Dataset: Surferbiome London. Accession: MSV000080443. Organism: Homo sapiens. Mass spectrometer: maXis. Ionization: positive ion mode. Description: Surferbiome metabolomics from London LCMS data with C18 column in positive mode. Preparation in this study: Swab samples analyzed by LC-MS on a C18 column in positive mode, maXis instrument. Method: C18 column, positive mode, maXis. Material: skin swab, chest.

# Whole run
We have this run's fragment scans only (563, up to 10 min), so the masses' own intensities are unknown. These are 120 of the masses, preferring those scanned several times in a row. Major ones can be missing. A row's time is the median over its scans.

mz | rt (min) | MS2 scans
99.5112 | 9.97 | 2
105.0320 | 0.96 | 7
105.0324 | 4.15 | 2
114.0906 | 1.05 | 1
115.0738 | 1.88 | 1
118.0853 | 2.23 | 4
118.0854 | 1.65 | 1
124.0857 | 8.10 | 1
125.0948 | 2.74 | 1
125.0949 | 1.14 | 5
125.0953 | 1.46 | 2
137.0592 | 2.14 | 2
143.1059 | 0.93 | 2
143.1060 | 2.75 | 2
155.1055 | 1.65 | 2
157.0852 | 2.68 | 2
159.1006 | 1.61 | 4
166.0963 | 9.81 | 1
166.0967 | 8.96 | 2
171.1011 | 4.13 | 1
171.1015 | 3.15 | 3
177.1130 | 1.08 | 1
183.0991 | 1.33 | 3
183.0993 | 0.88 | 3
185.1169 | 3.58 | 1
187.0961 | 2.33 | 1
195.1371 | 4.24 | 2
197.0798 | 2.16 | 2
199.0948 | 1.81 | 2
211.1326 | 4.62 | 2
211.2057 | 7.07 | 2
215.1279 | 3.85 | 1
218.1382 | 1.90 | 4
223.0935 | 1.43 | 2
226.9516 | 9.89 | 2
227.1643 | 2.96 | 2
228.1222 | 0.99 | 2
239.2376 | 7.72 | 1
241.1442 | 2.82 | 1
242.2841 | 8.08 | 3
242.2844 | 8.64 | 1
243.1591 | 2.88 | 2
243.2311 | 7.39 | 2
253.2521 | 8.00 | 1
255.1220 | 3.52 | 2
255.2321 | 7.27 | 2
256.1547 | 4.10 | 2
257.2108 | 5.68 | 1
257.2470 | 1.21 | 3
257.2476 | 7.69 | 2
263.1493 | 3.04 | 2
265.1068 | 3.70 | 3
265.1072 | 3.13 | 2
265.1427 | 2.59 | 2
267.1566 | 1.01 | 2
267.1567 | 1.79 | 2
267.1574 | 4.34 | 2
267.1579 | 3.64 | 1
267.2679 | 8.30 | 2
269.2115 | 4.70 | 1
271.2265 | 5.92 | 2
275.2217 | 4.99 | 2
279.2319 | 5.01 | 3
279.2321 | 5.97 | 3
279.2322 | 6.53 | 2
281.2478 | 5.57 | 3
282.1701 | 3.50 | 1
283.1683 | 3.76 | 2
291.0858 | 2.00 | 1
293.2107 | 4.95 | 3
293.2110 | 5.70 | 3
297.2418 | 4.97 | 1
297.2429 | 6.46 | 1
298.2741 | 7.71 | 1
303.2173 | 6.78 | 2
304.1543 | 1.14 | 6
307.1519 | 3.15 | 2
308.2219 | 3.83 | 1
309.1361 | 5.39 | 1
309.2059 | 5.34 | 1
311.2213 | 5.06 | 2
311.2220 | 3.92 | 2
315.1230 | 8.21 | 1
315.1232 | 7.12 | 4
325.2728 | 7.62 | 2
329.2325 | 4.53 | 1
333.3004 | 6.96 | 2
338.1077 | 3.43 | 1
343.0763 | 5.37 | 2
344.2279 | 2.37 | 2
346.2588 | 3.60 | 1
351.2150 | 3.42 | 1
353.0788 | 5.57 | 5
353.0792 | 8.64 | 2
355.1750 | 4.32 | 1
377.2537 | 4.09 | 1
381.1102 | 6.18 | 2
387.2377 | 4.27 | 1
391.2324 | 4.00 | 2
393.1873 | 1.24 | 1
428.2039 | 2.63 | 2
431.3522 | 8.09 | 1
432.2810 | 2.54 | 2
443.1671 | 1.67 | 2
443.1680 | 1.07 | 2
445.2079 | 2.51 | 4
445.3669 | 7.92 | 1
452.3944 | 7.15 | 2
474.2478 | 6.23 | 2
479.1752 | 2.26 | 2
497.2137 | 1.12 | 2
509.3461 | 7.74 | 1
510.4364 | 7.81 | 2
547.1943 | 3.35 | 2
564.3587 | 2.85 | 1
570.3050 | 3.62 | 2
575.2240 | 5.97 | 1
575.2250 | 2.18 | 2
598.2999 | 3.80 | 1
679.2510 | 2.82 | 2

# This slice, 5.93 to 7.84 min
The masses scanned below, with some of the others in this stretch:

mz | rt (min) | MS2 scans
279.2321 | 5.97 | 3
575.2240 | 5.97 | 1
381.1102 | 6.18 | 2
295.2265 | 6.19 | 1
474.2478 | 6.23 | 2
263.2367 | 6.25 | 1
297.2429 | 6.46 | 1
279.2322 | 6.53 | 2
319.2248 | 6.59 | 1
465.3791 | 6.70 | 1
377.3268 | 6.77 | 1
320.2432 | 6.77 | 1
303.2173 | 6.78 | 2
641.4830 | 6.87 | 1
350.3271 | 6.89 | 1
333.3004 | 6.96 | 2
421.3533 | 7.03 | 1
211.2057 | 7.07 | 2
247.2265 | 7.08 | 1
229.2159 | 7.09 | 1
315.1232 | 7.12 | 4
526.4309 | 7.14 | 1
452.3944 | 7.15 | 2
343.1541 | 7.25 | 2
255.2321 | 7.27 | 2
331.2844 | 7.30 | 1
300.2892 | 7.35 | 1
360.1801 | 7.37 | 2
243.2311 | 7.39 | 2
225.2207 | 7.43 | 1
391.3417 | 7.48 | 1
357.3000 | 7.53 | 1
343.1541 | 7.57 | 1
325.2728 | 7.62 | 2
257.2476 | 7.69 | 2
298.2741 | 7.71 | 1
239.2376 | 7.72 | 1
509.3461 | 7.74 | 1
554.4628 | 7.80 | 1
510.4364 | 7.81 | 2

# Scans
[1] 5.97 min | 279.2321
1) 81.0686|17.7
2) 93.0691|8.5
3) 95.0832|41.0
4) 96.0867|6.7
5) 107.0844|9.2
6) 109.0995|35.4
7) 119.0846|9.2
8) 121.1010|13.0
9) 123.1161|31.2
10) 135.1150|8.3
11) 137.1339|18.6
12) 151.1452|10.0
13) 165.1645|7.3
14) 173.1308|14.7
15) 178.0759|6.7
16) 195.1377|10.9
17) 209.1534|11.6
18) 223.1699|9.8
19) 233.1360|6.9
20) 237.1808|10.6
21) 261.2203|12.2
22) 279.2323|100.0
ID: Ion formula C18H31O2+; adduct and structure open. A better scan would help confirm this.

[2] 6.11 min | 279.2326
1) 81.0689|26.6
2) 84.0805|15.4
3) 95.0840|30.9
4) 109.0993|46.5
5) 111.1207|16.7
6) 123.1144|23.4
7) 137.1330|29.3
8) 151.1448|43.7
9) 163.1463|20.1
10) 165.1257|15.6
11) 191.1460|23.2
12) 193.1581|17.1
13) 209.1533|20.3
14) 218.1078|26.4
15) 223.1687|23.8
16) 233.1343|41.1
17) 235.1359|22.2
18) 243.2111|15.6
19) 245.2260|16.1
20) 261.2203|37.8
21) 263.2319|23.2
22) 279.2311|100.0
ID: Precursor loses H2O to 261.2203, 2 H2O to 243.2111, C4H8 to 223.1687. By mass alone: 81.0689 C6H9+.

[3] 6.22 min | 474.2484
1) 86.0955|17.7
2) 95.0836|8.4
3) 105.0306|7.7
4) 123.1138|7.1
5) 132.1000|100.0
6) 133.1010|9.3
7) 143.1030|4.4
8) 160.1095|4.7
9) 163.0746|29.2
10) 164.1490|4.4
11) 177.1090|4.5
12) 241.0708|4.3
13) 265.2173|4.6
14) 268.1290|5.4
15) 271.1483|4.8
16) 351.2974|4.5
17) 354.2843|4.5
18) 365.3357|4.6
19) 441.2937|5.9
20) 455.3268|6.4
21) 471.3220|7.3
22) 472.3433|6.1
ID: Ion formula probably C26H36NO7+.

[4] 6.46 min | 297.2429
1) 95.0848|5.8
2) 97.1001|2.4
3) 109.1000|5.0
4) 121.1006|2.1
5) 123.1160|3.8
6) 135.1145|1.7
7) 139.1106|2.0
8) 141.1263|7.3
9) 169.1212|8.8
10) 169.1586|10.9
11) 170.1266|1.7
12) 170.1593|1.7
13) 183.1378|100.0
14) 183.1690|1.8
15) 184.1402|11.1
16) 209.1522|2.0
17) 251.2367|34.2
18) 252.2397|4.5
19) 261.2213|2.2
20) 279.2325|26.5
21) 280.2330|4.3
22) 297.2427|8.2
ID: Ion formula C18H33O3+; adduct and structure open. (p = 0.99).
Fragment ions:
  m/z 95.0848 C7H11+
  m/z 109.1000 C8H13+ (loss of C10H20O3)
  m/z 141.1263 C9H17O+ (loss of C9H16O2)
  m/z 169.1212 C10H17O2+ (loss of C8H16O)
  m/z 169.1586 C11H21O+ (loss of C7H12O2)
  m/z 183.1378 C11H19O2+ (loss of C7H14O)
  m/z 251.2367 C17H31O+ (loss of CH2O2)
  m/z 297.2427 C18H33O3+ (precursor)

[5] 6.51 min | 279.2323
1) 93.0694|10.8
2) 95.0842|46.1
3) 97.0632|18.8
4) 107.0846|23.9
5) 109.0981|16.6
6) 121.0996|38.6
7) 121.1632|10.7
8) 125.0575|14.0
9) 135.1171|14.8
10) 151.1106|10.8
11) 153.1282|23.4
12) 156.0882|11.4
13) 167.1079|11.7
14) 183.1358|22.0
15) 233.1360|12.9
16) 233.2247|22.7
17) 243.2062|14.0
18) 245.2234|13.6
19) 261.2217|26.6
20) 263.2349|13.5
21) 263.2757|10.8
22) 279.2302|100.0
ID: Ion formula C18H31O2+; adduct and structure open.

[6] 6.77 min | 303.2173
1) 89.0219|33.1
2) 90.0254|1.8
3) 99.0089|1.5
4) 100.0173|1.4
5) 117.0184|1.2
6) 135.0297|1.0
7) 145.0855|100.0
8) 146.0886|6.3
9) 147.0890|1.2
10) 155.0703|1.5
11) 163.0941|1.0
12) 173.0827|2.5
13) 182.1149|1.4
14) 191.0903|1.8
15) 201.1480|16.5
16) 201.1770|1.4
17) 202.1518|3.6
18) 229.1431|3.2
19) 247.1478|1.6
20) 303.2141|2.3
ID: Ion formula probably C16H31O5+. A better scan would help confirm this. (p = 0.80).
Fragment ions:
  m/z 145.0855 C7H13O3+ (loss of C9H18O2)
  m/z 201.1480 C11H21O3+ (loss of C5H10O2)
  m/z 303.2141 C16H31O5+ (precursor)

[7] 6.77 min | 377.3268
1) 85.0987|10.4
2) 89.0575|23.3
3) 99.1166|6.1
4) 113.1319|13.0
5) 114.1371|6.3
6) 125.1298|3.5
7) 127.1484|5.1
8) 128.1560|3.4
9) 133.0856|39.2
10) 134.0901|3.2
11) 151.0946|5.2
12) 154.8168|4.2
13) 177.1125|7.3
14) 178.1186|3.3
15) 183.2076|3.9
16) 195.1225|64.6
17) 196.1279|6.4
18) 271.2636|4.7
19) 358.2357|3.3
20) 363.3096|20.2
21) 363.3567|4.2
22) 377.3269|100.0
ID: Ion C21H45O5+, likely [M+H]+ of C21H44O5; structure open. (p = 0.94). Likely class: Organooxygen compounds.
Chance of each structure for C21H44O5 [M+H]+:
  2-[2-[2-(2-tridecoxyethoxy)ethoxy]ethoxy]ethanol, CCCCCCCCCCCCCOCCOCCOCCOCCO, p=43%
  2-[2-[2-[2-(11-methyldodecoxy)ethoxy]ethoxy]ethoxy]ethanol, CC(C)CCCCCCCCCCOCCOCCOCCOCCO, p=5%
  not listed, p=52%
Fragment ions:
  m/z 99.1166 C7H15+
  m/z 113.1319 C8H17+
  m/z 127.1484 C9H19+
  m/z 195.1225 C8H19O5+ (loss of C13H26)
  m/z 271.2636 C17H35O2+ (loss of C4H10O3)
  m/z 363.3096 C20H43O5+ (loss of CH2)
  m/z 377.3269 C21H45O5+ (precursor)

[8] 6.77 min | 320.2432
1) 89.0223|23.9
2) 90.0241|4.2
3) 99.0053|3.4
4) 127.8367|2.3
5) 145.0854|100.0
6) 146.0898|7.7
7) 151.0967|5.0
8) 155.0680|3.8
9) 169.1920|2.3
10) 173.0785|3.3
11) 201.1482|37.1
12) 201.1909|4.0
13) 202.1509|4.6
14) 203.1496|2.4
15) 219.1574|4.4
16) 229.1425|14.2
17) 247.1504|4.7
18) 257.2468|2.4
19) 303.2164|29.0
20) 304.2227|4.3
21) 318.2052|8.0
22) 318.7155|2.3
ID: Ion C16H34NO5+, likely [M+NH4]+ of C16H30O5; structure open. (p = 0.95).
Fragment ions:
  m/z 89.0223 C3H5O3+
  m/z 145.0854 C7H13O3+ (loss of C9H21NO2)
  m/z 151.0967 C6H15O4+ (loss of C10H19NO)
  m/z 201.1482 C11H21O3+ (loss of C5H13NO2)
  m/z 219.1574 C11H23O4+ (loss of C5H11NO)
  m/z 303.2164 C16H31O5+ (loss of NH3)

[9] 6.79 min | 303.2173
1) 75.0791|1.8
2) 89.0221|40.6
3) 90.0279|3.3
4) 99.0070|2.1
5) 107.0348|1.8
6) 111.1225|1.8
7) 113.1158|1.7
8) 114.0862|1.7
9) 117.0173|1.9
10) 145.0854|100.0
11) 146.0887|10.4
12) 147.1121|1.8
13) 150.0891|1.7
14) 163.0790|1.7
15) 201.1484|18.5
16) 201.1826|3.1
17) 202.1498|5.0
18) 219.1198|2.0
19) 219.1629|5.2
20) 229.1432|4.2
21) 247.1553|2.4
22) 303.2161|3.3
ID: Appears at about the same time as scan 8, and together they fit one molecule, C16H30O5, as [M+NH4]+ there and [M+H]+ here. That would make the ion C16H31O5+.
Chance of each structure for C16H30O5 [M+H]+:
  dibutyl 2-butoxybutanedioate, CCCCOC(=O)CC(OCCCC)C(=O)OCCCC, p=50%
  bis(2-methylpropyl) 2-(2-methylpropoxy)butanedioate, CC(C)COC(=O)CC(OCC(C)C)C(=O)OCC(C)C, p=15%
  not listed, p=35%
Fragment ions:
  m/z 89.0221 C3H5O3+
  m/z 145.0854 C7H13O3+ (loss of C9H18O2)
  m/z 201.1484 C11H21O3+ (loss of C5H10O2)
  m/z 229.1432 C12H21O4+ (loss of C4H10O)
  m/z 303.2161 C16H31O5+ (precursor)

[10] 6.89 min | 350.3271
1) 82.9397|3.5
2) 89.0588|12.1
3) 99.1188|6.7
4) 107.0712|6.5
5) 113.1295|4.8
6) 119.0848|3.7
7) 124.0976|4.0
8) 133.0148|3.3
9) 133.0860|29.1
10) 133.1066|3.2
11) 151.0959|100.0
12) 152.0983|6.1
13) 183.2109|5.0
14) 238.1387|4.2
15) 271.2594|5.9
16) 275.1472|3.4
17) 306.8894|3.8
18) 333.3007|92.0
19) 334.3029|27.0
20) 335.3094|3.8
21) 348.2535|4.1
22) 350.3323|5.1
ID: Ion C19H44NO4+, likely [M+NH4]+ of C19H40O4; structure open. (p = 0.93).
Chance of each structure for C19H40O4 [M+NH4]+:
  2-[2-(2-tridecoxyethoxy)ethoxy]ethanol, CCCCCCCCCCCCCOCCOCCOCCO, p=50%
  not listed, p=50%
Fragment ions:
  m/z 151.0959 C6H15O4+ (loss of C13H29N)
  m/z 183.2109 C13H27+
  m/z 333.3007 C19H41O4+ (loss of NH3)

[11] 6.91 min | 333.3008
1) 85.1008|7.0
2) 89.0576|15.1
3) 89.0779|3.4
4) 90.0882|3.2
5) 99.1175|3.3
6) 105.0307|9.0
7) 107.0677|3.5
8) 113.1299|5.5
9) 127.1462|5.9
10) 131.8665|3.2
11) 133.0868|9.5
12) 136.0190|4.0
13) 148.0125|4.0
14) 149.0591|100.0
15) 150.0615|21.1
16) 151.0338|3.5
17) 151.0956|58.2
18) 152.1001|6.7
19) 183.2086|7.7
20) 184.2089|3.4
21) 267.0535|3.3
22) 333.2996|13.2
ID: Comes out with scan 10, and together they fit one molecule, C19H40O4, as [M+NH4]+ there and [M+H]+ here. So this ion is probably C19H41O4+.

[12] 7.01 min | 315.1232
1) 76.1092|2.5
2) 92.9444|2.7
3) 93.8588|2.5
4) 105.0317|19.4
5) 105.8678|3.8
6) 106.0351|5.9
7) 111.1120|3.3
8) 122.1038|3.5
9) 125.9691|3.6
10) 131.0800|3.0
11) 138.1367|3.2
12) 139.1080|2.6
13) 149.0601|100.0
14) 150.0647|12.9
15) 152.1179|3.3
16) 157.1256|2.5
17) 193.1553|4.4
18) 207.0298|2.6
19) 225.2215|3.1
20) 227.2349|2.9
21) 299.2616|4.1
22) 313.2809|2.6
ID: Ion C18H19O5+, likely [M+H]+ of C18H18O5; structure open. A better scan would help confirm this. (p = 0.75).
Chance of each structure for C18H18O5 [M+H]+:
  Diethylene glycol dibenzoate, O=C(OCCOCCOC(=O)c1ccccc1)c1ccccc1, p=35%
  not listed, p=65%
Fragment ions:
  m/z 149.0601 C9H9O2+ (loss of C9H10O3)

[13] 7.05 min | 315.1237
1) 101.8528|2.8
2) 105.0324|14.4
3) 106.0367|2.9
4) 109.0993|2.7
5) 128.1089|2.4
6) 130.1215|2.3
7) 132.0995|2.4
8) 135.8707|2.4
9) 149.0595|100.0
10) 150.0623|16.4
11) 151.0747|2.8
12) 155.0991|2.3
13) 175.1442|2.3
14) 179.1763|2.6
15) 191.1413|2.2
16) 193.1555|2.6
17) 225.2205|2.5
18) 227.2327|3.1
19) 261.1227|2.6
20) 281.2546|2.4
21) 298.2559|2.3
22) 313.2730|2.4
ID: Ion C18H19O5+, likely [M+H]+ of C18H18O5; structure open. A better scan would help confirm this. (p = 0.75).
Chance of each structure for C18H18O5 [M+H]+:
  Diethylene glycol dibenzoate, O=C(OCCOCCOC(=O)c1ccccc1)c1ccccc1, p=35%
  not listed, p=65%
Fragment ions:
  m/z 105.0324 C7H5O+
  m/z 149.0595 C9H9O2+ (loss of C9H10O3)

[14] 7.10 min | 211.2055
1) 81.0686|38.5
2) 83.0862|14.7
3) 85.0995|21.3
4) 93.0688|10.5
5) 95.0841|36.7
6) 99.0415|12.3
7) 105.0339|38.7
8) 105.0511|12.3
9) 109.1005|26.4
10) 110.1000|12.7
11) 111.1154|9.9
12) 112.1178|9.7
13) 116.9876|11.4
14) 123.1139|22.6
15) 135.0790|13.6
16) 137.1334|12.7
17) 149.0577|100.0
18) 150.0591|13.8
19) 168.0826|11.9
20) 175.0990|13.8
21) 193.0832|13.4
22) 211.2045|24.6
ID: Ion formula C14H27O+; adduct and structure open. A better scan would help confirm this. Some main peaks are unassigned, so the spectrum may be mixed.

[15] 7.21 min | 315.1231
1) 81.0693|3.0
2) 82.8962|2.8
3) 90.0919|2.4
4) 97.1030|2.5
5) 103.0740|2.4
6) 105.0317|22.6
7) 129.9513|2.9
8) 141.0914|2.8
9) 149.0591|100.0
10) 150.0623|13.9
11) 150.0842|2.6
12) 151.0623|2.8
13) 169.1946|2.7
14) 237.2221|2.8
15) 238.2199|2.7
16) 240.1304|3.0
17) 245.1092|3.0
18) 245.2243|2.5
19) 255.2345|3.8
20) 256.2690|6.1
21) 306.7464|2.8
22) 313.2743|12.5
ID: Ion C18H19O5+, likely [M+H]+ of C18H18O5; structure open. A better scan would help confirm this. (p = 0.73).
Chance of each structure for C18H18O5 [M+H]+:
  Diethylene glycol dibenzoate, O=C(OCCOCCOC(=O)c1ccccc1)c1ccccc1, p=31%
  not listed, p=69%
Fragment ions:
  m/z 149.0591 C9H9O2+ (loss of C9H10O3)

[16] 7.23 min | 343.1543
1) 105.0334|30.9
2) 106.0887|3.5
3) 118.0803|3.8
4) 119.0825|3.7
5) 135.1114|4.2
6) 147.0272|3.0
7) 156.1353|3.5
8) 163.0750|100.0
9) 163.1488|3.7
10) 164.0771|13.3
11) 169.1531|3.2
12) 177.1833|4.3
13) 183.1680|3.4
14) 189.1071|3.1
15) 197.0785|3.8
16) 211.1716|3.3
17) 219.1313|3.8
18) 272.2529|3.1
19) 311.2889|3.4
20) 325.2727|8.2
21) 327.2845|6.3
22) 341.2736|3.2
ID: Tentatively Di(propylene glycol) dibenzoate, CC(COCC(C)OC(=O)c1ccccc1)OC(=O)c1ccccc1 or a related isomer (C20H22O5, [M+H]+). A better scan would help confirm this. (p = 0.69).
Chance of each structure for C20H22O5 [M+H]+:
  Di(propylene glycol) dibenzoate, CC(COCC(C)OC(=O)c1ccccc1)OC(=O)c1ccccc1, p=39%
  2-(2-benzoyloxypropoxy)propyl benzoate, CC(COC(=O)c1ccccc1)OCC(C)OC(=O)c1ccccc1, p=7%
  3-(3-benzoyloxypropoxy)propyl benzoate, O=C(OCCCOCCCOC(=O)c1ccccc1)c1ccccc1, p=7%
  not listed, p=47%
Fragment ions:
  m/z 105.0334 C7H5O+
  m/z 163.0750 C10H11O2+ (loss of C10H12O3)

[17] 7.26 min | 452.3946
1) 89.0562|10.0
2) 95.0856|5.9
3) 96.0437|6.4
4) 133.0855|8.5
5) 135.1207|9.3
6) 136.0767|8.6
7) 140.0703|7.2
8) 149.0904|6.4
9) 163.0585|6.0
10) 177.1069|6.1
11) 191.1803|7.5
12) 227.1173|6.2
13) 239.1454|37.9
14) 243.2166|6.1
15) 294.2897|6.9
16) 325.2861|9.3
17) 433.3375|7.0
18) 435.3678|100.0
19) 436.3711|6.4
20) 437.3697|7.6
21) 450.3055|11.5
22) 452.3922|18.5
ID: Ion formula probably C24H54NO6+. A better scan would help confirm this. (p = 0.72).
Chance of each structure for C24H50O6 [M+NH4]+:
  CCCCCCCCCCCCCCOCCOCCOCCOCCOCCO, p=26%
  not listed, p=74%
Fragment ions:
  m/z 95.0856 C7H11+
  m/z 163.0585 C6H11O5+
  m/z 435.3678 C24H51O6+ (loss of NH3)
  m/z 452.3922 C24H54NO6+ (precursor)

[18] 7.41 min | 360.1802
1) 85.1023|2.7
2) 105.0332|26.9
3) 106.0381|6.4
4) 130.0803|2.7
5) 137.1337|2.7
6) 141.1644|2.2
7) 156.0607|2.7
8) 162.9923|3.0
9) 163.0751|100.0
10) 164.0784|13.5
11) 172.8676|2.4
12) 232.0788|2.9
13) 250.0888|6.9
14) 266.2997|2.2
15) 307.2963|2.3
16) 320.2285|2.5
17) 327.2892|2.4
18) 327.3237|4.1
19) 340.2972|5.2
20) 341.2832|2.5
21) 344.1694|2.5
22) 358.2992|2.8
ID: Ion formula C20H26NO5+; adduct and structure open. A better scan would help confirm this. (p = 0.95).
Fragment ions:
  m/z 105.0332 C7H5O+
  m/z 163.0751 C10H11O2+ (loss of C10H15NO3)

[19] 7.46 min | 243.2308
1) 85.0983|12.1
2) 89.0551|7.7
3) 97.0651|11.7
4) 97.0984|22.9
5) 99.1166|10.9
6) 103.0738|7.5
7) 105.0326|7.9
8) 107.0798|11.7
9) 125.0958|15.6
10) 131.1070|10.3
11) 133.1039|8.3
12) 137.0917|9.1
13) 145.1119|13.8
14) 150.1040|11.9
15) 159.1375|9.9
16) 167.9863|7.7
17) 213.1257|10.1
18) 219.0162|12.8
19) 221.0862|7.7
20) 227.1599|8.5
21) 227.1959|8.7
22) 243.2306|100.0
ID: Ion formula probably C15H31O2+. A better scan would help confirm this.

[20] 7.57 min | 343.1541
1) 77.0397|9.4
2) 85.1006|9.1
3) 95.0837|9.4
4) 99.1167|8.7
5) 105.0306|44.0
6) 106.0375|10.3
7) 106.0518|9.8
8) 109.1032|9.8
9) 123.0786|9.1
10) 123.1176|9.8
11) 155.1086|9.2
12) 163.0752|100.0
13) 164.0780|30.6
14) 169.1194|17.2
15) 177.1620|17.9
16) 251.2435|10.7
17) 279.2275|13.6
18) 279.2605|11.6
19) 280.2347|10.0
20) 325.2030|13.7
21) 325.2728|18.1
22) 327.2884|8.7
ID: Likely Di(propylene glycol) dibenzoate, CC(COCC(C)OC(=O)c1ccccc1)OC(=O)c1ccccc1 or a close isomer (C20H22O5, [M+H]+). Some main peaks are unassigned, so the spectrum may be mixed.

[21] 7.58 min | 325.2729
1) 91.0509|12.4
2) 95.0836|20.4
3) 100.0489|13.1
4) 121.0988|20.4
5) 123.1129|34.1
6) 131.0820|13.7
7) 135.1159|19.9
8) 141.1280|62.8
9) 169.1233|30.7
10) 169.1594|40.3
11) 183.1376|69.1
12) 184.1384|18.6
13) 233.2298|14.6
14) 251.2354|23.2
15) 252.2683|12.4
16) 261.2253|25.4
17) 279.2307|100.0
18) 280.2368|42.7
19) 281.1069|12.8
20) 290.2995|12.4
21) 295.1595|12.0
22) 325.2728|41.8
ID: Ion C20H37O3+, likely [M+H]+ of C20H36O3; structure open.

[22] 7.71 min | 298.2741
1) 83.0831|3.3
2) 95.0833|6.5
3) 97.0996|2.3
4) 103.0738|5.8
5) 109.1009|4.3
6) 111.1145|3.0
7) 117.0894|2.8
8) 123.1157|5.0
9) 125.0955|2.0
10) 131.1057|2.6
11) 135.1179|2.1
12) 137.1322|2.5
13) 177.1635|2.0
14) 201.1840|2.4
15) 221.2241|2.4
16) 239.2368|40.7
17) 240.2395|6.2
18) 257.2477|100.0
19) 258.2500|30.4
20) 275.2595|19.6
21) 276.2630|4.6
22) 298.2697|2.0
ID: Ion formula C18H36NO2+; adduct and structure open. (p = 0.95).
Fragment ions:
  m/z 109.1009 C8H13+ (loss of C10H23NO2)
  m/z 123.1157 C9H15+ (loss of C9H21NO2)
  m/z 239.2368 C16H31O+ (loss of C2H5NO)
  m/z 257.2477 C16H33O2+ (loss of C2H3N)
  m/z 298.2697 C18H36NO2+ (precursor)

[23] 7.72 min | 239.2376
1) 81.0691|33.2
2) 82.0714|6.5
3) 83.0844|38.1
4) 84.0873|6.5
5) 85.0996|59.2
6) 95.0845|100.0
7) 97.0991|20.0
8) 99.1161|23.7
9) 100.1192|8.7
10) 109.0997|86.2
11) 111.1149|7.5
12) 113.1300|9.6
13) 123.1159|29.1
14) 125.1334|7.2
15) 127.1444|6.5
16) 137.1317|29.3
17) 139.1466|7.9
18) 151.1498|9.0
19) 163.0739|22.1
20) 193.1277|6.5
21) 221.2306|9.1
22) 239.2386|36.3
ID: Ion formula C16H31O+; adduct and structure open. (p = 1.00).
Fragment ions:
  m/z 81.0691 C6H9+ (loss of C10H22O)
  m/z 83.0844 C6H11+ (loss of C10H20O)
  m/z 95.0845 C7H11+ (loss of C9H20O)
  m/z 99.1161 C7H15+ (loss of C9H16O)
  m/z 109.0997 C8H13+ (loss of C8H18O)
  m/z 123.1159 C9H15+ (loss of C7H16O)
  m/z 137.1317 C10H17+ (loss of C6H14O)
  m/z 139.1466 C10H19+ (loss of C6H12O)
  m/z 239.2386 C16H31O+ (precursor)

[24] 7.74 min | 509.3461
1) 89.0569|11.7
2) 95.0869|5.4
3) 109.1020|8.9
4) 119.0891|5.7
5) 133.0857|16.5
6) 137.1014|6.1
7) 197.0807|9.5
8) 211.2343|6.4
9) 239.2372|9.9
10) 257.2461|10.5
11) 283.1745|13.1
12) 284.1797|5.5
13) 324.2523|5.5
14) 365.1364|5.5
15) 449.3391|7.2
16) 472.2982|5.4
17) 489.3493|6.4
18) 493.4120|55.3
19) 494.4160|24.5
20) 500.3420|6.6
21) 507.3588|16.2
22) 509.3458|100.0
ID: By mass alone: 133.0857 C6H13O3+.

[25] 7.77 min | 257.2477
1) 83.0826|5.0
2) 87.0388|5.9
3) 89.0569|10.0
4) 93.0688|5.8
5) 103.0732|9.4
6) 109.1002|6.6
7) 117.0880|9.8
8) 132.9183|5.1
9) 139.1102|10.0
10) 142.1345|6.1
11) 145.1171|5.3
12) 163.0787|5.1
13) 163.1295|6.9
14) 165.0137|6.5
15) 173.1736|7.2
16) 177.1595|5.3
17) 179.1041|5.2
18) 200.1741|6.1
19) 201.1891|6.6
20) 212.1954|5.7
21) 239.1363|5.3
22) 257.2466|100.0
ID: Ion formula probably C16H33O2+.

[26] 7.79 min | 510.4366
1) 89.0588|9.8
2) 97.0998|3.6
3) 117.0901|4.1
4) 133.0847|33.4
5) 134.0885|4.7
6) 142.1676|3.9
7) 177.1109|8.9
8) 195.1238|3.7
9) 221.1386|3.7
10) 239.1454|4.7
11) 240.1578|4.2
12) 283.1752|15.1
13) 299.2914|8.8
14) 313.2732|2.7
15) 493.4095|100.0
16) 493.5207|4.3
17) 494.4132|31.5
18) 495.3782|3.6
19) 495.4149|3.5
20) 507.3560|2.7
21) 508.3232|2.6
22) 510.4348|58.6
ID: Tentatively CCCCCCCCCCCCCCCOCCOCCOCCOCCOCCOCCO or a related isomer (C27H56O7, [M+NH4]+). (p = 0.60). Likely class: Organooxygen compounds.
Fragment ions:
  m/z 117.0901 C6H13O2+
  m/z 240.1578 C13H22NO3+
  m/z 283.1752 C12H27O7+
  m/z 493.4095 C27H57O7+ (loss of NH3)
  m/z 510.4348 C27H60NO7+ (precursor)

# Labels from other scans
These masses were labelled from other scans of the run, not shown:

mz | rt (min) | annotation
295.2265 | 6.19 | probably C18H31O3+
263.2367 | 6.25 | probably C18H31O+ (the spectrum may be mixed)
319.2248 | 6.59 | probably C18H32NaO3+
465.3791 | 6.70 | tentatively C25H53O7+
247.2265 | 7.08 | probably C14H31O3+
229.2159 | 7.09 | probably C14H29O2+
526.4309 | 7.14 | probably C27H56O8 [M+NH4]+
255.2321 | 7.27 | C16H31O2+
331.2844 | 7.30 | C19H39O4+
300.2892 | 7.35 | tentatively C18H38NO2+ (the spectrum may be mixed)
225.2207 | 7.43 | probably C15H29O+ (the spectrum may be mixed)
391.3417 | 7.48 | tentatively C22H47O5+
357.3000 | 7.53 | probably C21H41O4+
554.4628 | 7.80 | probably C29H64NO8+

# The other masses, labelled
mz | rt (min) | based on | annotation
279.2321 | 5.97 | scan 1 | probably C18H31O2+
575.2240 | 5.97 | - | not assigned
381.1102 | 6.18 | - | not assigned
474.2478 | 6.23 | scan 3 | tentatively C26H36NO7+
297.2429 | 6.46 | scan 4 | C18H33O3+
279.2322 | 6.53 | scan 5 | probably C18H31O2+
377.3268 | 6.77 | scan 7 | probably C21H44O5 [M+H]+
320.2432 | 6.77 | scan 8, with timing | probably [M+NH4]+ of the molecule that gives 303.2173 (C16H30O5)
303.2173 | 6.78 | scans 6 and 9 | probably C16H30O5 [M+H]+
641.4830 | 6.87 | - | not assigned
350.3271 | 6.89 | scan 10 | probably C19H40O4 [M+NH4]+
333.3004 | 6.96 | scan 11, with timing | probably [M+H]+ of the molecule that gives 350.3271 (C19H40O4)
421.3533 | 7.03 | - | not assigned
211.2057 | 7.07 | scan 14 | probably C14H27O+ (the spectrum may be mixed)
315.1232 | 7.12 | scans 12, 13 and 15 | probably C18H18O5 [M+H]+
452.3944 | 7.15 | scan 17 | tentatively C24H54NO6+
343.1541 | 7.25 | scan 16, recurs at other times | tentatively Di(propylene glycol) dibenzoate or an isomer, C20H22O5 [M+H]+, usually a lab contaminant (perhaps background, or a peak's tail)
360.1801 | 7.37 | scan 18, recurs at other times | probably C20H26NO5+ (perhaps background, or a peak's tail)
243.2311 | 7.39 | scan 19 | tentatively C15H31O2+
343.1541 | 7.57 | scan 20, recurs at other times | likely Di(propylene glycol) dibenzoate or an isomer, C20H22O5 [M+H]+ (the spectrum may be mixed), usually a lab contaminant (perhaps background, or a peak's tail)
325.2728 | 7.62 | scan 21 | probably C20H36O3 [M+H]+
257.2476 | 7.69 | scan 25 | tentatively C16H33O2+
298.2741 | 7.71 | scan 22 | C18H36NO2+
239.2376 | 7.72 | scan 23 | C16H31O+
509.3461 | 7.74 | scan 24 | not assigned
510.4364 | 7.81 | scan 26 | tentatively CCCCCCCCCCCCCCCOCCOCCOCCOCCOCCOCCO or an isomer, C27H56O7 [M+NH4]+, usually a lab contaminant

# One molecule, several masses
- At 6.78 min, 2 masses probably come from one molecule, C16H30O5: 303.2173 [M+H]+ and 320.2432 [M+NH4]+.
- At 6.89 min, 2 masses probably come from one molecule, C19H40O4: 350.3271 [M+NH4]+ and 333.3004 [M+H]+.